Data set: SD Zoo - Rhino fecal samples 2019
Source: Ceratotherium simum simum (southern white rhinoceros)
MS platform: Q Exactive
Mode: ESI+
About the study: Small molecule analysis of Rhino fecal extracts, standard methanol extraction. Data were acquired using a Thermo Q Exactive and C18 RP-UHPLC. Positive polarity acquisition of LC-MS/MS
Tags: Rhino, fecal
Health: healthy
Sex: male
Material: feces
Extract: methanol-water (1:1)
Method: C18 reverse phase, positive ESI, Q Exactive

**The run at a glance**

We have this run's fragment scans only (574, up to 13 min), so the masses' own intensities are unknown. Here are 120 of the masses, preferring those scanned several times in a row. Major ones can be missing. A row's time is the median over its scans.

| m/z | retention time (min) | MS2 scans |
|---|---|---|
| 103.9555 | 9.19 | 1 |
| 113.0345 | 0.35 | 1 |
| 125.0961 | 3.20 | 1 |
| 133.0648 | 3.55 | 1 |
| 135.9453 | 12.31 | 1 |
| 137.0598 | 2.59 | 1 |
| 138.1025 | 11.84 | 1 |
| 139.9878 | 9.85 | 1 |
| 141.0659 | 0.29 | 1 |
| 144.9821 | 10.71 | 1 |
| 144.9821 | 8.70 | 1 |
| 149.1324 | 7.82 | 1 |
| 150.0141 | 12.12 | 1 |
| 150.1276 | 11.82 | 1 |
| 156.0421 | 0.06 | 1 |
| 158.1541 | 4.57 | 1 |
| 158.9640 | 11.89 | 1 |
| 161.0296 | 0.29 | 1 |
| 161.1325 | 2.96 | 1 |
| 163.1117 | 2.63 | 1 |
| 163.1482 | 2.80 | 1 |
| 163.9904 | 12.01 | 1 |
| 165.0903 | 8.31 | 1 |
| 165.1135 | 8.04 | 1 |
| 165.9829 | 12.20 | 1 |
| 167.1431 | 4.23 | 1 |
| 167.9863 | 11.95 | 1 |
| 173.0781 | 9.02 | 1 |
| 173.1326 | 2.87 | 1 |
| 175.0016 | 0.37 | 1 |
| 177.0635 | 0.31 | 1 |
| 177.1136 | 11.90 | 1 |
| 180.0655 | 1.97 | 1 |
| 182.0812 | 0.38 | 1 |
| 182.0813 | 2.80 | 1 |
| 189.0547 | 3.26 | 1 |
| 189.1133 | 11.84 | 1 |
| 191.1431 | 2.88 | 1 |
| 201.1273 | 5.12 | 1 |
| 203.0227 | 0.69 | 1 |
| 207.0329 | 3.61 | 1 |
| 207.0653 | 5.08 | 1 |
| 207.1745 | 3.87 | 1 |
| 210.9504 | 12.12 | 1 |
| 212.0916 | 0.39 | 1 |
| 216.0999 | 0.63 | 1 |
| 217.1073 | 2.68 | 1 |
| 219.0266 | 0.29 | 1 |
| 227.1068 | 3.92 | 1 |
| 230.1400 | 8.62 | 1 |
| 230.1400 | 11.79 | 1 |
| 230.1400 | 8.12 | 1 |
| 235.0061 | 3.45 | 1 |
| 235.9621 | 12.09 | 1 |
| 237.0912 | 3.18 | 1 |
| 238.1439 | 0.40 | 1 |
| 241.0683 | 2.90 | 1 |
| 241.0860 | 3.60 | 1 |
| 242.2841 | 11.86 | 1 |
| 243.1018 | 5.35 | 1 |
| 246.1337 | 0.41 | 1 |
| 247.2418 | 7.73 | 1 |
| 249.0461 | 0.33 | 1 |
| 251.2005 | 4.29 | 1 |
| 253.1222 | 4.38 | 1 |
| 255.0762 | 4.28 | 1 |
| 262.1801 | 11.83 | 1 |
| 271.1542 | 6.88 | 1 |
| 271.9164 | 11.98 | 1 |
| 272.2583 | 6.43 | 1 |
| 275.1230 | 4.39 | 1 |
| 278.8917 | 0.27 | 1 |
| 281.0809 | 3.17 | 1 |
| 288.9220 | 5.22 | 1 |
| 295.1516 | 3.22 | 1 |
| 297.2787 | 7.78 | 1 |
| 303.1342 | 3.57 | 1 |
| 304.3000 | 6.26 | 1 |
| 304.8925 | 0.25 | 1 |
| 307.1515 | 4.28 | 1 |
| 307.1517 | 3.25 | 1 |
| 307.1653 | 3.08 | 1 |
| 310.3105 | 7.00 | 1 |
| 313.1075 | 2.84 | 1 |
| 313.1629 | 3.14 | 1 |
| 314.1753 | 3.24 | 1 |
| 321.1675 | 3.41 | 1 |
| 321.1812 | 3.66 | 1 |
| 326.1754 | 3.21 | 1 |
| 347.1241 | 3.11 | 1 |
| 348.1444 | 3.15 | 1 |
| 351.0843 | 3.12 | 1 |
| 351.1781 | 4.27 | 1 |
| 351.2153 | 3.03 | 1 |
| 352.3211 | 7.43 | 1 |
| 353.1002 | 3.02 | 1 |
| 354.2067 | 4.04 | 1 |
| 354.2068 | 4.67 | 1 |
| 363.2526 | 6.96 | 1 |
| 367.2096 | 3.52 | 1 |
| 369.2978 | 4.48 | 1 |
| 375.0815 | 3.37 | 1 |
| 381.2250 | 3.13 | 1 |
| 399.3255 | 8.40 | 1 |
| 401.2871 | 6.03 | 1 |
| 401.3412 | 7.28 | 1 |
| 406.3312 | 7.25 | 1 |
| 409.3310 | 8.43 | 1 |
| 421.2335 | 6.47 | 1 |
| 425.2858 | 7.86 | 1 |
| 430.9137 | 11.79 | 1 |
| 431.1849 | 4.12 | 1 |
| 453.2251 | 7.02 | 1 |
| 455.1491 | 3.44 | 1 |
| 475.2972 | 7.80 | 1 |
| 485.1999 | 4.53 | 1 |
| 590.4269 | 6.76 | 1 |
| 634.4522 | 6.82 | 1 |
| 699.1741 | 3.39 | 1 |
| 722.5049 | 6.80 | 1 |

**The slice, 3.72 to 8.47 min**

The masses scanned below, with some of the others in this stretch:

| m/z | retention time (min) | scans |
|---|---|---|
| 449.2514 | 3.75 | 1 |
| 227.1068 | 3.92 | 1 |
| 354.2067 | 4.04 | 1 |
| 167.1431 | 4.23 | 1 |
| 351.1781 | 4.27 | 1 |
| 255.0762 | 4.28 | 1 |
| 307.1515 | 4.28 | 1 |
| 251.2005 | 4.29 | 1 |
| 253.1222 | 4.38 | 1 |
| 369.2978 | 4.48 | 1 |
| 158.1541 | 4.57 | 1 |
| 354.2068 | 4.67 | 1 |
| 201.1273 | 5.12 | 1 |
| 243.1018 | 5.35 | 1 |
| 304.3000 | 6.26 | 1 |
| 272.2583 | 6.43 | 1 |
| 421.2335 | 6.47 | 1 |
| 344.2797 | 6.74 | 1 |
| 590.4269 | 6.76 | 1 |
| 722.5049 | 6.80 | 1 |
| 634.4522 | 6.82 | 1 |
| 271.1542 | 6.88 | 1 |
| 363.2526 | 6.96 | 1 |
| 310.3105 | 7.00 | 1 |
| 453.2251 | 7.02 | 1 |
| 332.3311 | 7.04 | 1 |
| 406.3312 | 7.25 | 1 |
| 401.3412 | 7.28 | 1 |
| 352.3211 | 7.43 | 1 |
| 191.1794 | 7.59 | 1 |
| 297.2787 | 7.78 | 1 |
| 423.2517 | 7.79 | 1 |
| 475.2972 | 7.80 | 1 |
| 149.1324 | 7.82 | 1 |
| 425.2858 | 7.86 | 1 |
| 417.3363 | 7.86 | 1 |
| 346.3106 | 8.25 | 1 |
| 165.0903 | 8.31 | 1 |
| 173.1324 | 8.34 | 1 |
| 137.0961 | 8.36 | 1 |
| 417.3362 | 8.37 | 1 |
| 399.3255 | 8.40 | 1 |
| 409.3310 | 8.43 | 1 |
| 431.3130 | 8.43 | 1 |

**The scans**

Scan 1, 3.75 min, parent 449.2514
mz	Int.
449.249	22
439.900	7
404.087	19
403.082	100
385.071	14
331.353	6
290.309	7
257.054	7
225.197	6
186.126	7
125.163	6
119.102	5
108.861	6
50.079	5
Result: Tentative composition C23H38NaO7+. Another ion of the same compound would help confirm this. Some main peaks are unassigned, so the spectrum may be mixed.

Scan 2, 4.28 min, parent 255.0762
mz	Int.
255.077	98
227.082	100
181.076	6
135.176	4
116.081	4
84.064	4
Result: Likely formula C14H10N2O3 ([M+H]+, ion C14H11N2O3+).
Peak formulas, by exact mass:
181.076: C12H9N2+ (C2H2O3 lost)
227.082: C13H11N2O2+ (CO lost)
255.077: C14H11N2O3+ (precursor)

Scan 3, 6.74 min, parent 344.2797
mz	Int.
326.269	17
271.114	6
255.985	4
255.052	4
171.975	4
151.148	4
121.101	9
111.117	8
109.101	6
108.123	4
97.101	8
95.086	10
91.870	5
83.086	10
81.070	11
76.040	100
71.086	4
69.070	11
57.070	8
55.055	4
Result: Composition C19H38NO4+; not identified further.
Peak formulas, by exact mass:
55.055: C4H7+
57.070: C4H9+
69.070: C5H9+
71.086: C5H11+
76.040: C2H6NO2+
81.070: C6H9+
83.086: C6H11+
95.086: C7H11+
97.101: C7H13+
109.101: C8H13+
111.117: C8H15+
121.101: C9H13+
151.148: C11H19+
326.269: C19H36NO3+ (H2O lost)

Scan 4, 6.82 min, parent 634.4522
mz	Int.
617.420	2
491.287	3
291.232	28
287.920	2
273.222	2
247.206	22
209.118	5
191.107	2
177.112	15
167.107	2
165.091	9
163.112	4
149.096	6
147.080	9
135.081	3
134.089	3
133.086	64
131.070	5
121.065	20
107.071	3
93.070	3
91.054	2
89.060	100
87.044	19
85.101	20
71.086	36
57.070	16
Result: Putatively Nonoxynol-9 (C33H60O10, [M+NH4]+): CCCCCCCCCc1ccc(OCCOCCOCCOCCOCCOCCOCCOCCOCCO)cc1.
Peak formulas, by exact mass:
57.070: C4H9+
71.086: C5H11+
85.101: C6H13+
87.044: C4H7O2+
89.060: C4H9O2+
91.054: C7H7+ benzyl/tropylium
93.070: C7H9+
107.071: C4H11O3+
121.065: C8H9O+
131.070: C6H11O3+
133.086: C6H13O3+
135.081: C9H11O+
147.080: C10H11O+
149.096: C10H13O+
163.112: C11H15O+
165.091: C10H13O2+
177.112: C8H17O4+
191.107: C12H15O2+
209.118: C12H17O3+
247.206: C17H27O+
273.222: C19H29O+
291.232: C19H31O2+

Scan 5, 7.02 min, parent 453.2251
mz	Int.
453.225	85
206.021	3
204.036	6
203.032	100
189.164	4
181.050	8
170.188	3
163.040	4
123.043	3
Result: Likely formula C25H34O6 ([M+Na]+, ion C25H34NaO6+).
Peak formulas, by exact mass:
181.050: C9H9O4+
203.032: C9H8NaO4+
453.225: C25H34NaO6+ (precursor)
Possible structures for C25H34O6 [M+Na]+ (probability):
Myrothecisin C, CC(=O)OC1CC=C2C(CCC(C)C2(C)Cc2c(O)cc(CO)c(C=O)c2O)C1(C)C, p=0.16
Stachybotrysin B, CC(=O)OC1CCC2(C)C(CCC(C)C23Cc2c(O)cc(CO)c(C=O)c2O3)C1(C)C, p=0.09
Hongoquercin B, CC(=O)OC1CCC2(C)C3Cc4c(cc(C)c(C(=O)O)c4O)OC3(C)CCC2C1(C)C, p=0.05
not listed, p=0.70

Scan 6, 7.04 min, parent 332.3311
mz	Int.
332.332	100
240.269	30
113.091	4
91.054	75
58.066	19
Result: Benzyl-dimethyl-tetradecylammonium, CCCCCCCCCCCCCC[N+](C)(C)Cc1ccccc1 or a close isomer (C23H42N, [M]+). Class: Benzene and substituted derivatives.
Peak formulas, by exact mass:
58.066: C3H8N+
91.054: C7H7+
240.269: C16H34N+ (C7H8 lost)
332.332: C23H42N+ (precursor)

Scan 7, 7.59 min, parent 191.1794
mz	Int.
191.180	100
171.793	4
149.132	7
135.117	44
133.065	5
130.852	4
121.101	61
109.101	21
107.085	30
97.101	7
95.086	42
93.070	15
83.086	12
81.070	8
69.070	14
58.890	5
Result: Composition C14H23+; not identified further.
Peak formulas, by exact mass:
69.070: C5H9+
81.070: C6H9+
83.086: C6H11+
93.070: C7H9+ (C7H14 lost)
95.086: C7H11+ (C7H12 lost)
97.101: C7H13+ (C7H10 lost)
107.085: C8H11+ (C6H12 lost)
109.101: C8H13+ (C6H10 lost)
121.101: C9H13+ (C5H10 lost)
135.117: C10H15+ (C4H8 lost)
149.132: C11H17+ (C3H6 lost)
191.180: C14H23+ (precursor)

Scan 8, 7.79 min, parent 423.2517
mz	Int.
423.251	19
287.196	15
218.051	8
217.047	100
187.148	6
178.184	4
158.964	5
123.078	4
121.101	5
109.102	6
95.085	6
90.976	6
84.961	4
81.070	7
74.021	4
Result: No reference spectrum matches. No confident formula. Fragments with one fitting formula: 121.101 C9H13+, 109.102 C8H13+, 95.085 C7H11+, 81.070 C6H9+.

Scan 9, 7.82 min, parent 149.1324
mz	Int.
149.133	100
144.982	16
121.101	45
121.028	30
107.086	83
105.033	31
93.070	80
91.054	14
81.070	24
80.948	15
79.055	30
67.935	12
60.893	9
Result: Composition C11H17+; not identified further.
Peak formulas, by exact mass:
79.055: C6H7+ (C5H10 lost)
81.070: C6H9+ (C5H8 lost)
91.054: C7H7+ (C4H10 lost)
93.070: C7H9+ (C4H8 lost)
107.086: C8H11+ (C3H6 lost)
121.101: C9H13+ (C2H4 lost)
149.133: C11H17+ (precursor)

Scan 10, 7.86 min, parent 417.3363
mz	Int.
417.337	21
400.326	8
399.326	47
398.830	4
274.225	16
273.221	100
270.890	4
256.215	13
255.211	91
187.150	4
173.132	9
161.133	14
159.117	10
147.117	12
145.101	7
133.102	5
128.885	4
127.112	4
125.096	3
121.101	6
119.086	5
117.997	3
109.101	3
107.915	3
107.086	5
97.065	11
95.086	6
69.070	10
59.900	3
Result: Tentative: Tigogenin (C27H44O3, [M+H]+), CC1CCC2(OC1)OC1CC3C4CCC5CC(O)CCC5(C)C4CCC3(C)C1C2C, or a close isomer.
Peak formulas, by exact mass:
69.070: C5H9+
95.086: C7H11+
97.065: C6H9O+
109.101: C8H13+
121.101: C9H13+
125.096: C8H13O+
133.102: C10H13+
145.101: C11H13+
147.117: C11H15+
159.117: C12H15+
161.133: C12H17+
173.132: C13H17+
255.211: C19H27+
273.221: C19H29O+
417.337: C27H45O3+ (precursor)

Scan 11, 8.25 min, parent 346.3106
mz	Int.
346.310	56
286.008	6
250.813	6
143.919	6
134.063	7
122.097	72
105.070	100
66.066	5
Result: [M+H]+ of C23H39NO; a weak lead is N-(2-phenylethyl)pentadecanamide, CCCCCCCCCCCCCCC(=O)NCCc1ccccc1 or something close to it.
Peak formulas, by exact mass:
105.070: C8H9+
122.097: C8H12N+
346.310: C23H40NO+ (precursor)

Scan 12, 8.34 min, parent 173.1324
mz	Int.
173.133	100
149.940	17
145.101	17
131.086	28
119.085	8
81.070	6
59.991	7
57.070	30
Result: Composition C13H17+; not identified further.
Peak formulas, by exact mass:
57.070: C4H9+
81.070: C6H9+ (C7H8 lost)
119.085: C9H11+ (C4H6 lost)
131.086: C10H11+ (C3H6 lost)
145.101: C11H13+ (C2H4 lost)
173.133: C13H17+ (precursor)

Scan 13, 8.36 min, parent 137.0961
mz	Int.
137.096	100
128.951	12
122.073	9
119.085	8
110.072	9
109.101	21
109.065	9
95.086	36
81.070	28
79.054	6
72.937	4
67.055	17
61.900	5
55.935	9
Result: Composition C9H13O+; not identified further.
Peak formulas, by exact mass:
67.055: C5H7+ (C4H6O lost)
79.054: C6H7+ (C3H6O lost)
81.070: C6H9+ (C3H4O lost)
95.086: C7H11+ (C2H2O lost)
109.065: C7H9O+ (C2H4 lost)
109.101: C8H13+ (CO lost)
119.085: C9H11+ (H2O lost)
122.073: C8H10O+•
137.096: C9H13O+ (precursor)

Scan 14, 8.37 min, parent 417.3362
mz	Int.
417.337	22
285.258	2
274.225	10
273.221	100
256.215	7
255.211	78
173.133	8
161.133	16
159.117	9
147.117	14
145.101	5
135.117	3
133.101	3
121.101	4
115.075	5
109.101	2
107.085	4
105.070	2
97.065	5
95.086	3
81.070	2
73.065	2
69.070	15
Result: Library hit: Tigogenin; C27H44O3; [M+H]+; CC1CCC2(OC1)OC1CC3C4CCC5CC(O)CCC5(C)C4CCC3(C)C1C2C.
Peak formulas, by exact mass:
69.070: C5H9+
81.070: C6H9+
95.086: C7H11+
97.065: C6H9O+
105.070: C8H9+
109.101: C8H13+
115.075: C6H11O2+
121.101: C9H13+
133.101: C10H13+
135.117: C10H15+
145.101: C11H13+
147.117: C11H15+
159.117: C12H15+
161.133: C12H17+
173.133: C13H17+
255.211: C19H27+
273.221: C19H29O+
285.258: C21H33+
417.337: C27H45O3+ (precursor)

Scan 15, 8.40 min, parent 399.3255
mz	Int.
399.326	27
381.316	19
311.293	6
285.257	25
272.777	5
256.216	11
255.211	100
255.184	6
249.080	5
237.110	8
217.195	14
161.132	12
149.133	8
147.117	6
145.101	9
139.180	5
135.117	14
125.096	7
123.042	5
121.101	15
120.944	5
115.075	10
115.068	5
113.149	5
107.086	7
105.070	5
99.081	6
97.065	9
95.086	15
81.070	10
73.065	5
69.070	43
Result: Composition C27H43O2+; not identified further.
Peak formulas, by exact mass:
69.070: C5H9+
73.065: C4H9O+
81.070: C6H9+
95.086: C7H11+
97.065: C6H9O+
99.081: C6H11O+
105.070: C8H9+
107.086: C8H11+
115.075: C6H11O2+
121.101: C9H13+
125.096: C8H13O+
135.117: C10H15+
145.101: C11H13+
147.117: C11H15+
149.133: C11H17+
161.132: C12H17+
217.195: C16H25+
255.211: C19H27+
381.316: C27H41O+ (H2O lost)
399.326: C27H43O2+ (precursor)

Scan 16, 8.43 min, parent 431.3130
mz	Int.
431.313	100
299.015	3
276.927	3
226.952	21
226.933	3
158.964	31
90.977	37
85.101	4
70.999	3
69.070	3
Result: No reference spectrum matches. No confident formula. Fragments with one fitting formula: 85.101 C6H13+, 69.070 C5H9+.

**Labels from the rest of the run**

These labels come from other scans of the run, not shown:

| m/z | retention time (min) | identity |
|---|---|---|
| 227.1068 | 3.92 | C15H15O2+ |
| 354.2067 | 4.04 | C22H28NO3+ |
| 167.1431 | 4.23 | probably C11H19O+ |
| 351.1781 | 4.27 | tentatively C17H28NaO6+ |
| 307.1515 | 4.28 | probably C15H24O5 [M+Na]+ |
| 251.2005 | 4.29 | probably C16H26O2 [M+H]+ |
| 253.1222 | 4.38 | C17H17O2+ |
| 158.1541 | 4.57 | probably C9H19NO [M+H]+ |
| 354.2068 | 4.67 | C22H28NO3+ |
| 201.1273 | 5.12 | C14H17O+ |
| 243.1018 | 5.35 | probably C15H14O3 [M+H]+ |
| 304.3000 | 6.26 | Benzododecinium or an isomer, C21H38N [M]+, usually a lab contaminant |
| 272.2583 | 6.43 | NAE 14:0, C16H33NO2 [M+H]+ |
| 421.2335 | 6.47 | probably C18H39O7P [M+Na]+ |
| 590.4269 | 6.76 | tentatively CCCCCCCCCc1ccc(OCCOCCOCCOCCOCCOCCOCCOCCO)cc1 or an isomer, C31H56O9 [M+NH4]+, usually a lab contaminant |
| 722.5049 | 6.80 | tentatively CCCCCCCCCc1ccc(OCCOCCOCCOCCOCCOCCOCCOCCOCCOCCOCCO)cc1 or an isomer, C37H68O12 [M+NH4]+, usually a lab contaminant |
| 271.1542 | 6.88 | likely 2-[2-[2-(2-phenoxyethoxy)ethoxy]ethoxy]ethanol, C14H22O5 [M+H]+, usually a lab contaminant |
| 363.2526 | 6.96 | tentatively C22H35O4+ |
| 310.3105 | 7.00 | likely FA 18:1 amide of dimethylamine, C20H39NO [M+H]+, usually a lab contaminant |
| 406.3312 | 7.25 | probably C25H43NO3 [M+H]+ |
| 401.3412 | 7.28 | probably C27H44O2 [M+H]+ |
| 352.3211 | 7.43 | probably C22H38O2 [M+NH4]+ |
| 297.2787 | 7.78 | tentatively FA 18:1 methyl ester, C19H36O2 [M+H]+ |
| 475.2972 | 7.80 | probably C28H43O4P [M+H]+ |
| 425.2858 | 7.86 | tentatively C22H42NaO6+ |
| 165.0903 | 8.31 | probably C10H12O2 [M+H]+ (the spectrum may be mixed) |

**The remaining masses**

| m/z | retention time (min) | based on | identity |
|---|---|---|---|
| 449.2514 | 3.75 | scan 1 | tentatively C23H38NaO7+ (the spectrum may be mixed) |
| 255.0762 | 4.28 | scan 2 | probably C14H10N2O3 [M+H]+ |
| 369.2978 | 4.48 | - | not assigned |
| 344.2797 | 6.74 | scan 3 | C19H38NO4+ |
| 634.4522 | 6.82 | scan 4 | putatively Nonoxynol-9, C33H60O10 [M+NH4]+, usually a lab contaminant |
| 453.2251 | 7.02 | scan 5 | probably C25H34O6 [M+Na]+ |
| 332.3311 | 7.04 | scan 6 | Benzyl-dimethyl-tetradecylammonium or an isomer, C23H42N [M]+, usually a lab contaminant |
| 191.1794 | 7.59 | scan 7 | C14H23+ |
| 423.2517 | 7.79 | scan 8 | not assigned |
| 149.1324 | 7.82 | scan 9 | C11H17+ |
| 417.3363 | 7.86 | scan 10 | tentatively Tigogenin or an isomer, C27H44O3 [M+H]+ |
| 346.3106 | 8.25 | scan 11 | tentatively N-(2-phenylethyl)pentadecanamide or an isomer, C23H39NO [M+H]+ |
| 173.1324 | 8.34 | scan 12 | C13H17+ |
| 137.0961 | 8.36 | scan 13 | C9H13O+ |
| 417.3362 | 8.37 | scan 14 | putatively Tigogenin, C27H44O3 [M+H]+ |
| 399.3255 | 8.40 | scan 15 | C27H43O2+ |
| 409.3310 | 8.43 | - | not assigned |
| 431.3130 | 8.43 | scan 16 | not assigned |